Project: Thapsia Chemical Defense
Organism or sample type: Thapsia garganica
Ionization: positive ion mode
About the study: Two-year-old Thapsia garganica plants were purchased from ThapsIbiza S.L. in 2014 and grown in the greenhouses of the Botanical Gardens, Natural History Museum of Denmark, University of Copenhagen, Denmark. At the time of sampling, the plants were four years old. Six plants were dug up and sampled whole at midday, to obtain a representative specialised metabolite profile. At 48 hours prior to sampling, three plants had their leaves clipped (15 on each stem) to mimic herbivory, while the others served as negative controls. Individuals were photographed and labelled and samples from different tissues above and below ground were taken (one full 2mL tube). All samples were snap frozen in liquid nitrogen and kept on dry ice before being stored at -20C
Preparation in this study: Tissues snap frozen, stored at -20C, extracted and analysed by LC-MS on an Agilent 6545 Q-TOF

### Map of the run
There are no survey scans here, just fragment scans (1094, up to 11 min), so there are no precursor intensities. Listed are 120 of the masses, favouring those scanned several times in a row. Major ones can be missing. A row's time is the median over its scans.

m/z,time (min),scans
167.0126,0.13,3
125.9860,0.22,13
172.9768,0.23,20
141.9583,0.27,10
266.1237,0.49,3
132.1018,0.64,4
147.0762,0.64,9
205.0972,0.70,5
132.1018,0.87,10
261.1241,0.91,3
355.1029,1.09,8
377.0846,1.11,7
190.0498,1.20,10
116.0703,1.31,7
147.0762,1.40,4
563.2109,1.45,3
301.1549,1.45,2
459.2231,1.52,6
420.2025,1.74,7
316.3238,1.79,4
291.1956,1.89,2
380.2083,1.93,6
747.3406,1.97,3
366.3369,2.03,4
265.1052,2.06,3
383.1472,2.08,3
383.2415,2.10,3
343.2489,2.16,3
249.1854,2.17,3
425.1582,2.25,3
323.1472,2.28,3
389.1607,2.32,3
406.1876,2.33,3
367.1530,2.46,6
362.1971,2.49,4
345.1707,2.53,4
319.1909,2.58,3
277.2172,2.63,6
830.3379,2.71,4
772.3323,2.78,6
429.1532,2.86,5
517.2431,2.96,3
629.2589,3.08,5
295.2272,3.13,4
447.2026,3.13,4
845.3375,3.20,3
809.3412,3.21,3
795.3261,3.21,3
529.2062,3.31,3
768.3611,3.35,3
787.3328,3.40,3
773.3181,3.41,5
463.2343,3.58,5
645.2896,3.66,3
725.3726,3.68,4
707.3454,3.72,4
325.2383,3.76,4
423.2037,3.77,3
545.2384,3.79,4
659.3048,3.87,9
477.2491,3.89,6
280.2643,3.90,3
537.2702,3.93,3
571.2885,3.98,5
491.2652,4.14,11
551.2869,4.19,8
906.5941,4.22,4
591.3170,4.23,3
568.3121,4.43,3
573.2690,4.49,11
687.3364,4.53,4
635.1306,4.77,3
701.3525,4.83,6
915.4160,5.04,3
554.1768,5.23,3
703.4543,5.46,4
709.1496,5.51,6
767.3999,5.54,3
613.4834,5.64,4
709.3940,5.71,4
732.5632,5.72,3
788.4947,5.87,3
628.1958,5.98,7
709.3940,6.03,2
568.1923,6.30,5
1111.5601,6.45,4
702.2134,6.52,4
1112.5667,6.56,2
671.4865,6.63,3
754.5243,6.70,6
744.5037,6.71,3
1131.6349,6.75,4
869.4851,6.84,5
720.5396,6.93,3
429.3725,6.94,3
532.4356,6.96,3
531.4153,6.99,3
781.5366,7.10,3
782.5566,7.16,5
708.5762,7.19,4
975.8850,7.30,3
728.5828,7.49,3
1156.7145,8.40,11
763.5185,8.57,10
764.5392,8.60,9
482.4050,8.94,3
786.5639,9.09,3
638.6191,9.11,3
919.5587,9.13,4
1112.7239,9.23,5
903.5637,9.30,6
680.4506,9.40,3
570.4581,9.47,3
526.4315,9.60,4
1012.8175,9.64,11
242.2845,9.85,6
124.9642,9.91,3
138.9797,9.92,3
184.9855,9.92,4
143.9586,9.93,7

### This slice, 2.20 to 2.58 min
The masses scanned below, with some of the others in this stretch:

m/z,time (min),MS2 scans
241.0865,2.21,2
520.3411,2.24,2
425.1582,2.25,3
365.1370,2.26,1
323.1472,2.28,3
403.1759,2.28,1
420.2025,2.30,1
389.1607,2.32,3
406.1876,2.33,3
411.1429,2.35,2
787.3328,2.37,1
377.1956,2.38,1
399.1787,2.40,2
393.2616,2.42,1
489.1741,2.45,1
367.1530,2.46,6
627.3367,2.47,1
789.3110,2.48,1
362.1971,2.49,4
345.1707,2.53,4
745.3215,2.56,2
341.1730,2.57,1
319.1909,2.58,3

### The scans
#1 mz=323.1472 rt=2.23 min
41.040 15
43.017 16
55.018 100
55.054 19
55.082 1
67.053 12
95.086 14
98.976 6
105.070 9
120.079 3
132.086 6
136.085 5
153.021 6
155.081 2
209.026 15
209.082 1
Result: Tentative composition C15H24NaO6+. A better scan would help confirm this.
Assigned peaks: m/z 43.017 C2H3O+ | m/z 55.018 C3H3O+ | m/z 55.054 C4H7+ | m/z 67.053 C5H7+ | m/z 95.086 C7H11+ | m/z 105.070 C8H9+
Ranked candidates for C15H24O6 [M+Na]+: 2-[2-(2-prop-2-enoyloxypropoxy)propoxy]propyl prop-2-enoate, C=CC(=O)OCC(C)OCC(C)OCC(C)OC(=O)C=C, p=0.25 | C=CC(=O)OC(C)COCC(C)OCC(C)OC(=O)C=C, p=0.04 | C=CC(=O)OCCOCC(C)(C)COCCOC(=O)C=C, p=0.03 | other, p=0.68

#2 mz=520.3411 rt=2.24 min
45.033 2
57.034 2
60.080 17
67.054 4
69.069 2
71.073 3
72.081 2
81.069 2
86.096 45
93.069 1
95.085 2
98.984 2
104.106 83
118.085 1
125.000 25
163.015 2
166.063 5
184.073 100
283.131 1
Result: Level 3: LPC 18:2 | C26H50NO7P | [M+H]+.
Assigned peaks: m/z 60.080 C3H10N+ | m/z 86.096 C5H12N+ | m/z 104.106 C5H14NO+ | m/z 125.000 C2H6O4P+ | m/z 166.063 C5H13NO3P+ | m/z 184.073 C5H15NO4P+

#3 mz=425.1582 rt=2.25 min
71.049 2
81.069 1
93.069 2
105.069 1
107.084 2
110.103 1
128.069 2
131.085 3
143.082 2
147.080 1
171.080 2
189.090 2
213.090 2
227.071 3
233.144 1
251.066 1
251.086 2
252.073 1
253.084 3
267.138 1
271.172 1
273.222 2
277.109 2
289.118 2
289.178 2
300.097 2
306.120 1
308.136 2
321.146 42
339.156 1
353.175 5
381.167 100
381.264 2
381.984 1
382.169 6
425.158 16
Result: Tentative composition C22H26NaO7+. A better scan would help confirm this.
Assigned peaks: m/z 321.146 C19H22NaO3+ | m/z 381.167 C21H26NaO5+ loss of CO2 | m/z 425.158 precursor

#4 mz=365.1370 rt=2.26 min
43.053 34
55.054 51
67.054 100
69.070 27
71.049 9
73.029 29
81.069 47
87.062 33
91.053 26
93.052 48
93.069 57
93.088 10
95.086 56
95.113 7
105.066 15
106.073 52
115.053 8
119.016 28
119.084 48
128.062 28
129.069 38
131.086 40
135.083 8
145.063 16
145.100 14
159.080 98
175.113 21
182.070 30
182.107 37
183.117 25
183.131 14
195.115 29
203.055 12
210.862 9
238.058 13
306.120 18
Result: Tentative composition C20H22NaO5+. This ion alone may not settle the call.
Assigned peaks: m/z 43.053 C3H7+ | m/z 55.054 C4H7+ | m/z 67.054 C5H7+ | m/z 69.070 C5H9+ | m/z 71.049 C4H7O+ | m/z 73.029 C3H5O2+ | m/z 81.069 C6H9+ | m/z 95.086 C7H11+ | m/z 115.053 C9H7+ | m/z 128.062 C10H8+• | m/z 129.069 C10H9+ | m/z 131.086 C10H11+ | m/z 145.063 C8H10NaO+ | m/z 159.080 C11H11O+ | m/z 182.070 C11H11NaO+• | m/z 183.117 C14H15+ | m/z 238.058 C13H11NaO3+•

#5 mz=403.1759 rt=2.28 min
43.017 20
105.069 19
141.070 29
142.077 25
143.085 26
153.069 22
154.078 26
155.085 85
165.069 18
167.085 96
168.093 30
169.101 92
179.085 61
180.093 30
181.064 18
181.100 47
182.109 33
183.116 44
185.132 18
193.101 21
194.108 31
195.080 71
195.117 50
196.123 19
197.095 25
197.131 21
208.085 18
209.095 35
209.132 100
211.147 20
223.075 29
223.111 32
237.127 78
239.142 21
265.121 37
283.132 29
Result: Ion formula C22H27O7+; adduct and structure open. This ion alone may not settle the call.
Assigned peaks: m/z 43.017 C2H3O+ | m/z 105.069 C8H9+ | m/z 141.070 C11H9+ | m/z 142.077 C11H10+• | m/z 143.085 C11H11+ | m/z 153.069 C12H9+ | m/z 154.078 C12H10+• | m/z 155.085 C12H11+ | m/z 165.069 C13H9+ | m/z 167.085 C13H11+ | m/z 168.093 C13H12+• | m/z 169.101 C13H13+ | m/z 179.085 C14H11+ | m/z 180.093 C14H12+• | m/z 181.064 C13H9O+ | m/z 181.100 C14H13+ | m/z 182.109 C14H14+• | m/z 183.116 C14H15+ | m/z 185.132 C14H17+ | m/z 193.101 C15H13+ | m/z 194.108 C15H14+• | m/z 195.080 C14H11O+ | m/z 195.117 C15H15+ | m/z 196.123 C15H16+• | m/z 197.095 C14H13O+ | m/z 209.095 C15H13O+ | m/z 209.132 C16H17+ | m/z 211.147 C16H19+ | m/z 223.075 C15H11O2+ | m/z 223.111 C16H15O+ | m/z 237.127 C17H17O+ | m/z 239.142 C17H19O+ | m/z 265.121 C18H17O2+ | m/z 283.132 C18H19O3+

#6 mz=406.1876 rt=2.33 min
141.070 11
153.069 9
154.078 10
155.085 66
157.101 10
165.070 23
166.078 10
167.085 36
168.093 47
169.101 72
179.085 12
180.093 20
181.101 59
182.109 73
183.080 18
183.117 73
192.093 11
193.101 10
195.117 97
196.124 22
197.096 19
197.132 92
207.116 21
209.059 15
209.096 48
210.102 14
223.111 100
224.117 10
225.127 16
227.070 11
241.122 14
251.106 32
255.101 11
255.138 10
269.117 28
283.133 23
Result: Reads as calcium adduct ion (CaC17H34O8+).

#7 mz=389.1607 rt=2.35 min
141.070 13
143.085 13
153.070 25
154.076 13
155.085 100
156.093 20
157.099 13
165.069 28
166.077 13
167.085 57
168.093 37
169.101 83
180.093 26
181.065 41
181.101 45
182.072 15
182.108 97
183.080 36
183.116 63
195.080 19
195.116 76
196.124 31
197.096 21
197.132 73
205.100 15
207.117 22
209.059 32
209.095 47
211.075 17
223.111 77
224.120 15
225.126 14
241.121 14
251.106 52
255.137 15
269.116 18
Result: Reads as calcium adduct ion (CaC18H27N3O4+).

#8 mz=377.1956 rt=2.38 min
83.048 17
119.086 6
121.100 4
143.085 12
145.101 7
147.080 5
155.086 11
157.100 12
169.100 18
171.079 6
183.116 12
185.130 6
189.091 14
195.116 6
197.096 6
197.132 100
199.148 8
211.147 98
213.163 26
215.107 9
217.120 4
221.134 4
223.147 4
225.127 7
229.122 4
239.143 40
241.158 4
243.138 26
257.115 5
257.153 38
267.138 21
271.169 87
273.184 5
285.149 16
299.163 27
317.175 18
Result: Ion C21H29O6+, likely [M+H]+ of C21H28O6; structure open.
Assigned peaks: m/z 83.048 C5H7O+ | m/z 119.086 C9H11+ | m/z 121.100 C9H13+ | m/z 143.085 C11H11+ | m/z 145.101 C11H13+ | m/z 147.080 C10H11O+ | m/z 157.100 C12H13+ | m/z 169.100 C13H13+ | m/z 171.079 C12H11O+ | m/z 183.116 C14H15+ | m/z 189.091 C12H13O2+ | m/z 195.116 C15H15+ | m/z 197.096 C14H13O+ | m/z 197.132 C15H17+ | m/z 199.148 C15H19+ | m/z 211.147 C16H19+ | m/z 213.163 C16H21+ | m/z 215.107 C14H15O2+ | m/z 223.147 C17H19+ | m/z 225.127 C16H17O+ | m/z 229.122 C15H17O2+ | m/z 239.143 C17H19O+ | m/z 241.158 C17H21O+ | m/z 243.138 C16H19O2+ | m/z 257.153 C17H21O2+ | m/z 267.138 C18H19O2+ | m/z 271.169 C18H23O2+ | m/z 273.184 C18H25O2+ | m/z 285.149 C18H21O3+ loss of C3H8O3 | m/z 299.163 C19H23O3+ loss of C2H6O3 | m/z 317.175 C19H25O4+ loss of C2H4O2

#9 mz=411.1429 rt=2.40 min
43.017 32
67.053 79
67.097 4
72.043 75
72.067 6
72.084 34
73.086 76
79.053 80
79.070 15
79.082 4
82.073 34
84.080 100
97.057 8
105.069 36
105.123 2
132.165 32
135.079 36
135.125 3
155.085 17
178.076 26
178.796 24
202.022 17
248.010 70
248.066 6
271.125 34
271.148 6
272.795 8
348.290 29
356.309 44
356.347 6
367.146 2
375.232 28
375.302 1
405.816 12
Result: Fragments with one fitting formula: 155.085 C12H11+, 105.069 C8H9+, 67.053 C5H7+, 43.017 C2H3O+.

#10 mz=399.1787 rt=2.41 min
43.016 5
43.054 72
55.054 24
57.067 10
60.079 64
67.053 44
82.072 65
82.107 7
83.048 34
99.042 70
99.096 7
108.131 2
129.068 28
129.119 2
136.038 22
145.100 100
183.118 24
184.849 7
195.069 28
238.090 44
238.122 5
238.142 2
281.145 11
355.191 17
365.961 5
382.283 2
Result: Elutes with scan 8, and the two masses fit one molecule, C21H28O6, as [M+H]+ there and [M+Na]+ here. The ion is then C21H28NaO6+.

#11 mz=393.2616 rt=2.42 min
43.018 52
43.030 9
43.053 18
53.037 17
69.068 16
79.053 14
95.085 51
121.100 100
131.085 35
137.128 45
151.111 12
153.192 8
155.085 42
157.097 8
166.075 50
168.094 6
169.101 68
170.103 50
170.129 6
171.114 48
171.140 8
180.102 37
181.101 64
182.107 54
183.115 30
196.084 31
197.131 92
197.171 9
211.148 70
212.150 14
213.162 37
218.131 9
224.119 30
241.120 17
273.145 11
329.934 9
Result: Fragments with one fitting formula: 170.103 C6H12N5O+, 169.101 C13H13+, 157.097 C7H13N2O2+, 155.085 C12H11+, 131.085 C10H11+, 121.100 C9H13+, 95.085 C7H11+, 43.018 C2H3O+.

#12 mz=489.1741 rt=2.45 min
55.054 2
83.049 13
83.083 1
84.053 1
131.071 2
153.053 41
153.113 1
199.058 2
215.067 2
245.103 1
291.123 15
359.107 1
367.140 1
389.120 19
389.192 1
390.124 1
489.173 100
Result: Ion C23H30NaO10+, likely [M+Na]+ of C23H30O10; structure open. Likely class: Benzodioxoles.
Assigned peaks: m/z 55.054 C4H7+ | m/z 83.049 C5H7O+ | m/z 153.053 C6H10NaO3+ | m/z 199.058 C7H12NaO5+ | m/z 291.123 C16H19O5+ | m/z 489.173 precursor
Ranked candidates for C23H30O10 [M+Na]+: CC=C(C)C(=O)OC(c1cc(OC)c2c(c1)OCO2)C(C)OC(=O)C(C)(O)C(C)OC(C)=O, p=0.42 | other, p=0.58

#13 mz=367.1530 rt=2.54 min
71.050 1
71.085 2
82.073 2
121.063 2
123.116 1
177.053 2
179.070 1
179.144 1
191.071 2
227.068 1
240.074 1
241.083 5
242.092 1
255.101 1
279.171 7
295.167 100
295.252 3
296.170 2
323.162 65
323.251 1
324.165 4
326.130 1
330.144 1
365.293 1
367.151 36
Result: Tentative composition C20H24NaO5+.
Assigned peaks: m/z 241.083 C13H14NaO3+ | m/z 279.171 C18H24NaO+ loss of C2O4 | m/z 295.167 C18H24NaO2+ loss of C2O3 | m/z 323.162 C19H24NaO3+ loss of CO2 | m/z 367.151 precursor

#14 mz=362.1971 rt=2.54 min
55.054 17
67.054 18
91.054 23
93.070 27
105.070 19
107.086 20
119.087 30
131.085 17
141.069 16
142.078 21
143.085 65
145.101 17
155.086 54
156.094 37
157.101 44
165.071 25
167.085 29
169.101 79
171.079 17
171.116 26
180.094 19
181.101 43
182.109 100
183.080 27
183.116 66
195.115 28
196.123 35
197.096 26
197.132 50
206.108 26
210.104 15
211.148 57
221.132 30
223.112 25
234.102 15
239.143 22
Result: Reads as calcium adduct ion (CaC16H34O6+).

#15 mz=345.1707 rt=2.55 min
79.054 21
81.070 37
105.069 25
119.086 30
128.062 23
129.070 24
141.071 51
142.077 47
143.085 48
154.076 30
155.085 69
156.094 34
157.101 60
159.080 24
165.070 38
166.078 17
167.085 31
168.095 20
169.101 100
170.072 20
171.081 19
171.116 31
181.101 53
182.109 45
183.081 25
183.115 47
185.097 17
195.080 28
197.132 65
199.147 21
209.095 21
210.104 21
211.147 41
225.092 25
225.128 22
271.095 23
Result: Reads as calcium adduct ion (CaC17H27N3O2+).

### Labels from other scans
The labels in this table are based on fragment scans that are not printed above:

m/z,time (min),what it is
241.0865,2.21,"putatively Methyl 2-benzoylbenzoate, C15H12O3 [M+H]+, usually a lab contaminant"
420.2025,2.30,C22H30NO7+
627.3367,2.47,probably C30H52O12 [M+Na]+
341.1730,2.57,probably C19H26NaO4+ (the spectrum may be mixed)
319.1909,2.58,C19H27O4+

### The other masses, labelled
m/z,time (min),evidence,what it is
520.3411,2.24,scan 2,"LPC 18:2, C26H50NO7P [M+H]+"
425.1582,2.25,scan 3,tentatively C22H26NaO7+
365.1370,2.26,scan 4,tentatively C20H22NaO5+
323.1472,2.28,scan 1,tentatively C15H24NaO6+
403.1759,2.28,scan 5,probably C22H27O7+
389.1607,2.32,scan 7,probably a calcium adduct ion
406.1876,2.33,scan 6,probably a calcium adduct ion
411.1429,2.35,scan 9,unknown
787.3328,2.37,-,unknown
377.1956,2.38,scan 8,probably C21H28O6 [M+H]+
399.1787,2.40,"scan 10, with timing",probably [M+Na]+ of the molecule that gives 377.1956 (C21H28O6)
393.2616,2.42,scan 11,unknown
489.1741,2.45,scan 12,probably C23H30O10 [M+Na]+
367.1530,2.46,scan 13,tentatively C20H24NaO5+
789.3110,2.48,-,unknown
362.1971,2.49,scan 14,probably a calcium adduct ion
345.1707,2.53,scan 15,probably a calcium adduct ion
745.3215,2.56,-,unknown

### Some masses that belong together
- At 2.38 min, 2 masses probably come from one molecule, C21H28O6: 377.1956 [M+H]+ and 399.1787 [M+Na]+.